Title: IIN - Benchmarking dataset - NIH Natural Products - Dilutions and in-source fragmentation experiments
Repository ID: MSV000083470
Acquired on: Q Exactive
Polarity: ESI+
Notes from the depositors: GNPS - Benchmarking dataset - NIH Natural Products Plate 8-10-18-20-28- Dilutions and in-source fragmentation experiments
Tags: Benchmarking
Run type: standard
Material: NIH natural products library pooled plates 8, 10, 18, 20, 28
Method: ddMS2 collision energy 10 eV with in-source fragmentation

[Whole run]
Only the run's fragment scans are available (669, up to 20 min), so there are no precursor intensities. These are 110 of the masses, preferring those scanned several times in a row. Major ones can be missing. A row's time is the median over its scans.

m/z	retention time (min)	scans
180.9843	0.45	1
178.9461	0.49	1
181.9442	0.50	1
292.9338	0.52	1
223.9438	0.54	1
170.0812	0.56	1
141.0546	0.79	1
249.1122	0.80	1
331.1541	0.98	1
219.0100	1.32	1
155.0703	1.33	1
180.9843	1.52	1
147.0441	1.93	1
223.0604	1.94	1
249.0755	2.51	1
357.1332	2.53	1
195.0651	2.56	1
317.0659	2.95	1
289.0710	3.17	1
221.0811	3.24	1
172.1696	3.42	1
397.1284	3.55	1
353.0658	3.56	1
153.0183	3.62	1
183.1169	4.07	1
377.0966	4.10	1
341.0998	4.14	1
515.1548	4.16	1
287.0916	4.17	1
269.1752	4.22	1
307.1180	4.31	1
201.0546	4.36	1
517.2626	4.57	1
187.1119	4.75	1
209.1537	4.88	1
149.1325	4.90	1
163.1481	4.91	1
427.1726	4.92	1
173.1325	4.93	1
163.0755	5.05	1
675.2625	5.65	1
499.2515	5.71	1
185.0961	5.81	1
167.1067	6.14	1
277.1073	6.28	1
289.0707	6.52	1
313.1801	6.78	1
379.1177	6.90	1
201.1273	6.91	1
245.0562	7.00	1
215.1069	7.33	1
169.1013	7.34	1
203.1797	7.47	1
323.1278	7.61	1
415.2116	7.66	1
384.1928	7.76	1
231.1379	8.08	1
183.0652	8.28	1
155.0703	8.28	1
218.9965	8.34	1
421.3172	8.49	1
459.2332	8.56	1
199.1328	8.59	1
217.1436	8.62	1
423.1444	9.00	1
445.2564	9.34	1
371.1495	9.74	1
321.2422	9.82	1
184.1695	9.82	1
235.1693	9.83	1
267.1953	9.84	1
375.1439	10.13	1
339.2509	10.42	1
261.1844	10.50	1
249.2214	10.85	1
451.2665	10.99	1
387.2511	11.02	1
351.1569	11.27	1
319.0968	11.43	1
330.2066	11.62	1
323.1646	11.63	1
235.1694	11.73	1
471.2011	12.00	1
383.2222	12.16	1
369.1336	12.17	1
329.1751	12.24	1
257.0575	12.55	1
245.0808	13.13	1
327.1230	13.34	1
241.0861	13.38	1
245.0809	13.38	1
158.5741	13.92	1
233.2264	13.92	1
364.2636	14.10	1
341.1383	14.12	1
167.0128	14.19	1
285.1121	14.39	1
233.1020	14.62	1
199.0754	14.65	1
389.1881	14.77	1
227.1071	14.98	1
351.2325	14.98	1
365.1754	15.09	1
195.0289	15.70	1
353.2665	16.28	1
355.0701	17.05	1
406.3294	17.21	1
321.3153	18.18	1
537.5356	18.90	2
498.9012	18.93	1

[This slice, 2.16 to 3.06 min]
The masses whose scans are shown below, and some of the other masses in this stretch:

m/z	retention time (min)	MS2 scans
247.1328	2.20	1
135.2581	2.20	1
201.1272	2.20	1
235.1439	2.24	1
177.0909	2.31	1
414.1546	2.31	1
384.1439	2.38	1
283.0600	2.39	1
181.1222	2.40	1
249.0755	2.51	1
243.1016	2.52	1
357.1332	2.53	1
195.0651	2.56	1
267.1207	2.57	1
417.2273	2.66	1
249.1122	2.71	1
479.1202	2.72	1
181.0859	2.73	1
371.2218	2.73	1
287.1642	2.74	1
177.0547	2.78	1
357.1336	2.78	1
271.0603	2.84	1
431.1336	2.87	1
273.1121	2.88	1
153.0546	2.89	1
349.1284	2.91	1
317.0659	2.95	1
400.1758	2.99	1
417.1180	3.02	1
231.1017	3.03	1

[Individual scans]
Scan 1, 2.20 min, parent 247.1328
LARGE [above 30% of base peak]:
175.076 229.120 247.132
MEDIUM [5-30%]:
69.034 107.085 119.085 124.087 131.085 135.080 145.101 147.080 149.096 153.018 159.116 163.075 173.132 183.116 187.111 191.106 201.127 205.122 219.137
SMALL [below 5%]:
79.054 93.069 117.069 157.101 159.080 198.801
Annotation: Composition C15H19O3+; not identified further. Estimated probability 1.00.
Assigned peaks:
  247.132 = C15H19O3+ precursor
  219.137 = C14H19O2+
  205.122 = C13H17O2+
  201.127 = C14H17O+
  191.106 = C12H15O2+
  187.111 = C13H15O+
  183.116 = C14H15+
  175.076 = C11H11O2+
  173.132 = C13H17+
  163.075 = C10H11O2+
  159.116 = C12H15+
  159.080 = C11H11O+
  157.101 = C12H13+
  149.096 = C10H13O+
  147.080 = C10H11O+
  145.101 = C11H13+
  135.080 = C9H11O+
  131.085 = C10H11+
  119.085 = C9H11+
  107.085 = C8H11+
  93.069 = C7H9+
  79.054 = C6H7+
  69.034 = C4H5O+

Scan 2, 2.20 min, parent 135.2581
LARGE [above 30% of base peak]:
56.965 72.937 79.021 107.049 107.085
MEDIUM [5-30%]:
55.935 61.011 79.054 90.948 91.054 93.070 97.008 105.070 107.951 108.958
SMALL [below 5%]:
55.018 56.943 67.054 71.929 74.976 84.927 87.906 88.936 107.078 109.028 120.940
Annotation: No confident match or formula.

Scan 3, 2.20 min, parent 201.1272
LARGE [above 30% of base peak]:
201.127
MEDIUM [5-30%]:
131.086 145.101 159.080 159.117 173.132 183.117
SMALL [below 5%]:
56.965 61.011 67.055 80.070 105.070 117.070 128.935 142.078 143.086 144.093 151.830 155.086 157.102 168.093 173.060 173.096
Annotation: Composition C14H17O+; not identified further. Estimated probability 1.00.
Assigned peaks:
  201.127 = C14H17O+ precursor
  183.117 = C14H15+
  173.132 = C13H17+
  173.096 = C12H13O+
  168.093 = C13H12+•
  159.117 = C12H15+
  159.080 = C11H11O+
  157.102 = C12H13+
  155.086 = C12H11+
  145.101 = C11H13+
  143.086 = C11H11+
  131.086 = C10H11+
  117.070 = C9H9+
  105.070 = C8H9+
  67.055 = C5H7+

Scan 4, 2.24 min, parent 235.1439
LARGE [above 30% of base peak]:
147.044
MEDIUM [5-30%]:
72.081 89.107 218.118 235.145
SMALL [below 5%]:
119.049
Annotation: Composition C13H19N2O2+; not identified further. Estimated probability 1.00.
Assigned peaks:
  235.145 = C13H19N2O2+ precursor
  218.118 = C13H16NO2+
  147.044 = C9H7O2+
  119.049 = C8H7O+
  89.107 = C4H13N2+
  72.081 = C4H10N+

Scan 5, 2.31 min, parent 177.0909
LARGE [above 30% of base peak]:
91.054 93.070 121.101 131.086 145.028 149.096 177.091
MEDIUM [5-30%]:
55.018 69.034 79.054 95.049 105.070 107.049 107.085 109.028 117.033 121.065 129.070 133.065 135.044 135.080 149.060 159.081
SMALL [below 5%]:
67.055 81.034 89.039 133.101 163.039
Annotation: Composition C11H13O2+; not identified further. Estimated probability 1.00.
Assigned peaks:
  177.091 = C11H13O2+ precursor
  159.081 = C11H11O+
  149.096 = C10H13O+
  149.060 = C9H9O2+
  135.080 = C9H11O+
  135.044 = C8H7O2+
  133.101 = C10H13+
  133.065 = C9H9O+
  131.086 = C10H11+
  129.070 = C10H9+
  121.101 = C9H13+
  121.065 = C8H9O+
  117.033 = C8H5O+
  109.028 = C6H5O2+
  107.085 = C8H11+
  107.049 = C7H7O+
  105.070 = C8H9+
  95.049 = C6H7O+
  93.070 = C7H9+
  91.054 = C7H7+
  89.039 = C7H5+
  81.034 = C5H5O+
  79.054 = C6H7+
  69.034 = C4H5O+
  67.055 = C5H7+
  55.018 = C3H3O+

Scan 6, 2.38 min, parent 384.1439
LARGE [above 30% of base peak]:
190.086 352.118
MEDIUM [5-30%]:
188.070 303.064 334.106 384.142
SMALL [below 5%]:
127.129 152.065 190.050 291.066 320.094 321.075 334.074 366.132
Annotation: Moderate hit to Rhoeadine, COC1OC2c3cc4c(cc3CCN(C)C2c2ccc3c(c21)OCO3)OCO4; C21H21NO6 as [M+H]+. The formula is firmer than the structure.
Assigned peaks:
  384.142 = C21H22NO6+ precursor
  352.118 = C20H18NO5+
  334.106 = C20H16NO4+
  303.064 = C19H11O4+
  291.066 = C18H11O4+
  190.086 = C11H12NO2+
  190.050 = C10H8NO3+
  188.070 = C11H10NO2+

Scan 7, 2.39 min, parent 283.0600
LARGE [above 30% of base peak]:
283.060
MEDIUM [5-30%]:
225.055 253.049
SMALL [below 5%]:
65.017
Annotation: Composition C16H11O5+; not identified further. Estimated probability 1.00.
Assigned peaks:
  283.060 = C16H11O5+ precursor
  253.049 = C15H9O4+
  225.055 = C14H9O3+
Chance of each structure for C16H10O5 [M+H]+:
  Pseudobaptigenin, O=c1c(-c2ccc3c(c2)OCO3)coc2cc(O)ccc12 (0.11)
  Dehydromaackiain, Oc1ccc2c(c1)OCc1c-2oc2cc3c(cc12)OCO3 (0.07)
  something else (0.82)

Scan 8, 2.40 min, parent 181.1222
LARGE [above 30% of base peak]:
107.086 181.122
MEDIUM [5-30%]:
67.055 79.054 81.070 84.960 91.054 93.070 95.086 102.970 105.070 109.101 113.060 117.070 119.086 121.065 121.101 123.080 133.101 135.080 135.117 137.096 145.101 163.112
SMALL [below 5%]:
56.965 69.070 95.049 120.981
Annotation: Composition C11H17O2+; not identified further. Estimated probability 1.00.
Assigned peaks:
  181.122 = C11H17O2+ precursor
  163.112 = C11H15O+
  145.101 = C11H13+
  137.096 = C9H13O+
  135.117 = C10H15+
  135.080 = C9H11O+
  133.101 = C10H13+
  123.080 = C8H11O+
  121.101 = C9H13+
  121.065 = C8H9O+
  119.086 = C9H11+
  117.070 = C9H9+
  113.060 = C6H9O2+
  109.101 = C8H13+
  107.086 = C8H11+
  105.070 = C8H9+
  95.086 = C7H11+
  95.049 = C6H7O+
  93.070 = C7H9+
  91.054 = C7H7+
  81.070 = C6H9+
  79.054 = C6H7+
  69.070 = C5H9+
  67.055 = C5H7+

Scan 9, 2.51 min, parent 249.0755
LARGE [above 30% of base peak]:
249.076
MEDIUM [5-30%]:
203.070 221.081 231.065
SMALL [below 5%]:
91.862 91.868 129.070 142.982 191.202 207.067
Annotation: Composition C13H13O5+; not identified further. Estimated probability 1.00.
Assigned peaks:
  249.076 = C13H13O5+ precursor
  231.065 = C13H11O4+
  221.081 = C12H13O4+
  203.070 = C12H11O3+
  129.070 = C10H9+

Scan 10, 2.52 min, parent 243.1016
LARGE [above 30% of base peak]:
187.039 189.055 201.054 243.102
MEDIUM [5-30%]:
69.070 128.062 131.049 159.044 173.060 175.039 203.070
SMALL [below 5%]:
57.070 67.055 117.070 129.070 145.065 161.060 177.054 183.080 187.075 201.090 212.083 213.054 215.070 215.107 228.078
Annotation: Composition C15H15O3+; not identified further. Estimated probability 1.00.
Assigned peaks:
  243.102 = C15H15O3+ precursor
  215.070 = C13H11O3+
  203.070 = C12H11O3+
  201.054 = C12H9O3+
  189.055 = C11H9O3+
  187.039 = C11H7O3+
  175.039 = C10H7O3+
  173.060 = C11H9O2+
  159.044 = C10H7O2+
  131.049 = C9H7O+
  69.070 = C5H9+
  57.070 = C4H9+

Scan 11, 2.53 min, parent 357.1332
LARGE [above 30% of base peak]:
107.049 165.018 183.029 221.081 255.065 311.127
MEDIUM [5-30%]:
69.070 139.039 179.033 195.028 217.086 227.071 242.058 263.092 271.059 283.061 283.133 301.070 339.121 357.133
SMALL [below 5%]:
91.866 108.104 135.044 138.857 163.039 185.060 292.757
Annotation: Composition C20H21O6+; not identified further. Estimated probability 1.00.
Assigned peaks:
  357.133 = C20H21O6+ precursor
  311.127 = C19H19O4+
  301.070 = C16H13O6+
  283.133 = C18H19O3+
  283.061 = C16H11O5+
  263.092 = C14H15O5+
  255.065 = C15H11O4+
  227.071 = C14H11O3+
  221.081 = C12H13O4+
  217.086 = C13H13O3+
  195.028 = C9H7O5+
  185.060 = C12H9O2+
  183.029 = C8H7O5+
  179.033 = C9H7O4+
  165.018 = C8H5O4+
  139.039 = C7H7O3+
  135.044 = C8H7O2+
  107.049 = C7H7O+
  69.070 = C5H9+

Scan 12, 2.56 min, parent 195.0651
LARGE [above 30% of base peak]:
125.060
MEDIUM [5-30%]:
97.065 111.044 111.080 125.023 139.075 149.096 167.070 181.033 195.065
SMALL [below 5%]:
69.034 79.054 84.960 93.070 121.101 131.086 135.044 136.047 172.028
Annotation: Composition C10H11O4+; not identified further. Estimated probability 1.00.
Assigned peaks:
  195.065 = C10H11O4+ precursor
  167.070 = C9H11O3+
  139.075 = C8H11O2+
  135.044 = C8H7O2+
  125.060 = C7H9O2+
  125.023 = C6H5O3+
  111.080 = C7H11O+
  111.044 = C6H7O2+
  97.065 = C6H9O+
  69.034 = C4H5O+

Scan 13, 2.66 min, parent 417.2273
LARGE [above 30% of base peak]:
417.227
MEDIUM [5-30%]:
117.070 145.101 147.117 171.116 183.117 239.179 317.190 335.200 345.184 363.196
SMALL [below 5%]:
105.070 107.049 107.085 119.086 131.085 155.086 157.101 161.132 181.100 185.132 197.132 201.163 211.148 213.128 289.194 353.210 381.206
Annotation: Composition C24H33O6+; not identified further. Estimated probability 1.00.
Assigned peaks:
  417.227 = C24H33O6+ precursor
  381.206 = C24H29O4+
  363.196 = C24H27O3+
  353.210 = C23H29O3+
  345.184 = C24H25O2+
  335.200 = C23H27O2+
  317.190 = C23H25O+
  289.194 = C22H25+
  239.179 = C18H23+
  213.128 = C15H17O+
  211.148 = C16H19+
  201.163 = C15H21+
  197.132 = C15H17+
  185.132 = C14H17+
  183.117 = C14H15+
  171.116 = C13H15+
  161.132 = C12H17+
  157.101 = C12H13+
  155.086 = C12H11+
  147.117 = C11H15+
  145.101 = C11H13+
  131.085 = C10H11+
  119.086 = C9H11+
  117.070 = C9H9+
  107.085 = C8H11+
  107.049 = C7H7O+
  105.070 = C8H9+

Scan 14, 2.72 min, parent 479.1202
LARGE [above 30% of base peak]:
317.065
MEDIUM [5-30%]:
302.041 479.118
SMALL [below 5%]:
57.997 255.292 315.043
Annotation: Tentative composition C22H23O12+. Estimated probability 0.73. Class: Flavonoids.
Assigned peaks:
  479.118 = C22H23O12+ precursor
  317.065 = C16H13O7+
  302.041 = C15H10O7+•
Chance of each structure:
  Petunidin 3-galactoside, COc1cc(-c2[o+]c3cc(O)cc(O)c3cc2OC2OC(CO)C(O)C(O)C2O)cc(O)c1O as [M]+ (0.10)
  COc1c(O)cc(-c2cc(=O)c3c(O)cc(O)cc3o2)cc1OC1OC(CO)C(O)C(O)C1O as [M+H]+ (0.08)
  Isorhamnetin-3-O-glucoside, COc1cc(-c2oc3cc(O)cc(O)c3c(=O)c2OC2OC(CO)C(O)C(O)C2O)ccc1O as [M+H]+ (0.06)
  COc1cc2oc(-c3ccc(OC4OC(CO)C(O)C(O)C4O)c(O)c3)cc(=O)c2c(O)c1O as [M+H]+ (0.04)
  something else (0.72)

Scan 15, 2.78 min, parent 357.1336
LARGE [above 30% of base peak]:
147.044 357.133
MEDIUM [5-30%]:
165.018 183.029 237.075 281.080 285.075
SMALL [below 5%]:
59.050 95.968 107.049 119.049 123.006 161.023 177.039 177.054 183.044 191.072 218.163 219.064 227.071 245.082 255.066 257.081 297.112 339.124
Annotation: Level 3: C20H20O6 | [M+H]+ | CC(C)(O)C1Oc2cc3c(cc2C1O)C(=O)CC(c1ccc(O)cc1)O3 or isomer.
Assigned peaks:
  357.133 = C20H21O6+ precursor
  339.124 = C20H19O5+
  297.112 = C18H17O4+
  285.075 = C16H13O5+
  281.080 = C17H13O4+
  257.081 = C15H13O4+
  237.075 = C12H13O5+
  183.029 = C8H7O5+
  177.054 = C10H9O3+
  165.018 = C8H5O4+
  161.023 = C9H5O3+
  147.044 = C9H7O2+
  119.049 = C8H7O+
  107.049 = C7H7O+

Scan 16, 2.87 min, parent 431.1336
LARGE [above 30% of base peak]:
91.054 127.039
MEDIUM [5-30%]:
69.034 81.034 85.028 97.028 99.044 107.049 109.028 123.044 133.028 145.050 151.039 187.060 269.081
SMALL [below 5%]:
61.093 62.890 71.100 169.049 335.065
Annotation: Composition C22H23O9+; not identified further. Estimated probability 0.99.
Assigned peaks:
  269.081 = C16H13O4+
  187.060 = C8H11O5+
  151.039 = C8H7O3+
  145.050 = C6H9O4+
  133.028 = C8H5O2+
  127.039 = C6H7O3+
  123.044 = C7H7O2+
  109.028 = C6H5O2+
  107.049 = C7H7O+
  99.044 = C5H7O2+
  97.028 = C5H5O2+
  91.054 = C7H7+
  85.028 = C4H5O2+
  81.034 = C5H5O+
  69.034 = C4H5O+

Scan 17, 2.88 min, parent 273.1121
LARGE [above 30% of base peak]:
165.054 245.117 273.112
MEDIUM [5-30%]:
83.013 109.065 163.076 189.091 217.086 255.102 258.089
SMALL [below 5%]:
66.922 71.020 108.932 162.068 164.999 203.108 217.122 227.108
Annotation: Composition C16H17O4+; not identified further. Estimated probability 1.00.
Assigned peaks:
  273.112 = C16H17O4+ precursor
  255.102 = C16H15O3+
  245.117 = C15H17O3+
  227.108 = C15H15O2+
  217.122 = C14H17O2+
  217.086 = C13H13O3+
  189.091 = C12H13O2+
  165.054 = C9H9O3+
  163.076 = C10H11O2+
  109.065 = C7H9O+
  83.013 = C4H3O2+

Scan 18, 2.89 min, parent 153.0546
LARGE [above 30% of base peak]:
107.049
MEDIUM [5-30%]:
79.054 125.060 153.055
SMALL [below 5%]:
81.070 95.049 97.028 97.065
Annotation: Composition C8H9O3+; not identified further. Estimated probability 1.00.
Assigned peaks:
  153.055 = C8H9O3+ precursor
  125.060 = C7H9O2+
  107.049 = C7H7O+
  79.054 = C6H7+

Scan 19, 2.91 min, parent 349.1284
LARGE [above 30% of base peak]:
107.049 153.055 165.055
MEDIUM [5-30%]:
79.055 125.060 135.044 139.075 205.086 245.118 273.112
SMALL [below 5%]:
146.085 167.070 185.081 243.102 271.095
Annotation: Composition C18H21O7+; not identified further. Estimated probability 1.00.
Assigned peaks:
  273.112 = C16H17O4+
  245.118 = C15H17O3+
  205.086 = C12H13O3+
  185.081 = C9H13O4+
  165.055 = C9H9O3+
  153.055 = C8H9O3+
  139.075 = C8H11O2+
  135.044 = C8H7O2+
  125.060 = C7H9O2+
  107.049 = C7H7O+
  79.055 = C6H7+

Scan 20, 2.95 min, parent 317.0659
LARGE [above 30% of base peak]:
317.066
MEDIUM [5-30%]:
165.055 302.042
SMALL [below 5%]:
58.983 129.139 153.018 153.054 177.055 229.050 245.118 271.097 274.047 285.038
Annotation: Composition C16H13O7+; not identified further. Estimated probability 1.00. Class: Flavonoids.
Assigned peaks:
  317.066 = C16H13O7+ precursor
  302.042 = C15H10O7+•
  274.047 = C14H10O6+•
  229.050 = C13H9O4+
  177.055 = C10H9O3+
  165.055 = C9H9O3+
  153.054 = C8H9O3+
  153.018 = C7H5O4+

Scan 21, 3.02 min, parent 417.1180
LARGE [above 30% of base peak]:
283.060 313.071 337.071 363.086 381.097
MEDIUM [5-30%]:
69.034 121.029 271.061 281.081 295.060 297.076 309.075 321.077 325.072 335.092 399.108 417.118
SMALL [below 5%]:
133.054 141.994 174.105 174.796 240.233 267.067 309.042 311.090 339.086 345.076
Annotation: Composition C21H21O9+; not identified further. Estimated probability 1.00. Class: Flavonoids.
Assigned peaks:
  417.118 = C21H21O9+ precursor
  399.108 = C21H19O8+
  381.097 = C21H17O7+
  363.086 = C21H15O6+
  337.071 = C19H13O6+
  335.092 = C20H15O5+
  313.071 = C17H13O6+
  309.075 = C18H13O5+
  297.076 = C17H13O5+
  295.060 = C17H11O5+
  283.060 = C16H11O5+
  281.081 = C17H13O4+
  271.061 = C15H11O5+
  121.029 = C7H5O2+
  69.034 = C4H5O+

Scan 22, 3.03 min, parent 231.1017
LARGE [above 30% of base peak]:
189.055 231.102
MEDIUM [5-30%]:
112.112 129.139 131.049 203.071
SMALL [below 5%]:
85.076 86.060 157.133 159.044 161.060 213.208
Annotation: Composition C14H15O3+; not identified further. Estimated probability 1.00. Class: Coumarins and derivatives.
Assigned peaks:
  231.102 = C14H15O3+ precursor
  203.071 = C12H11O3+
  189.055 = C11H9O3+
  159.044 = C10H7O2+
  131.049 = C9H7O+

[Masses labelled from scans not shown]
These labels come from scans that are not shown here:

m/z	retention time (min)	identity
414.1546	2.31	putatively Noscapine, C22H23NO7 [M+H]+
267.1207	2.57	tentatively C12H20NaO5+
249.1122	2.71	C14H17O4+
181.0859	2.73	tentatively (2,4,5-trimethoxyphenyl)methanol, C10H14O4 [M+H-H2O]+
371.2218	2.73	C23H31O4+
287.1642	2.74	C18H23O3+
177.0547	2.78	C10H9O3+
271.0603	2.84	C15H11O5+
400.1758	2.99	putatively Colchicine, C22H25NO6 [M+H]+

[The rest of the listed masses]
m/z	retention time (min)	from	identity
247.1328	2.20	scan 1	C15H19O3+
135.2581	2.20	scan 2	unassigned
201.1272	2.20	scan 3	C14H17O+
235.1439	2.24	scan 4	C13H19N2O2+
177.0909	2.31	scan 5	C11H13O2+
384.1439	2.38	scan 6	tentatively Rhoeadine or an isomer, C21H21NO6 [M+H]+
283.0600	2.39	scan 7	C16H11O5+
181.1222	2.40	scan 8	C11H17O2+
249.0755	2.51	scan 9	C13H13O5+
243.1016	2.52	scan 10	C15H15O3+
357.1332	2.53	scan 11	C20H21O6+
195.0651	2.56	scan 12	C10H11O4+
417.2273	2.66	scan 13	C24H33O6+
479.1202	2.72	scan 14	tentatively C22H23O12+
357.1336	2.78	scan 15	tentatively CC(C)(O)C1Oc2cc3c(cc2C1O)C(=O)CC(c1ccc(O)cc1)O3 or an isomer, C20H20O6 [M+H]+
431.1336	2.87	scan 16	C22H23O9+
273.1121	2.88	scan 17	C16H17O4+
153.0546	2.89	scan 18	C8H9O3+
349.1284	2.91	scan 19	C18H21O7+
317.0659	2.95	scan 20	C16H13O7+
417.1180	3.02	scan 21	C21H21O9+
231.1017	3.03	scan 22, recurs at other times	C14H15O3+ (perhaps background, or a peak's tail)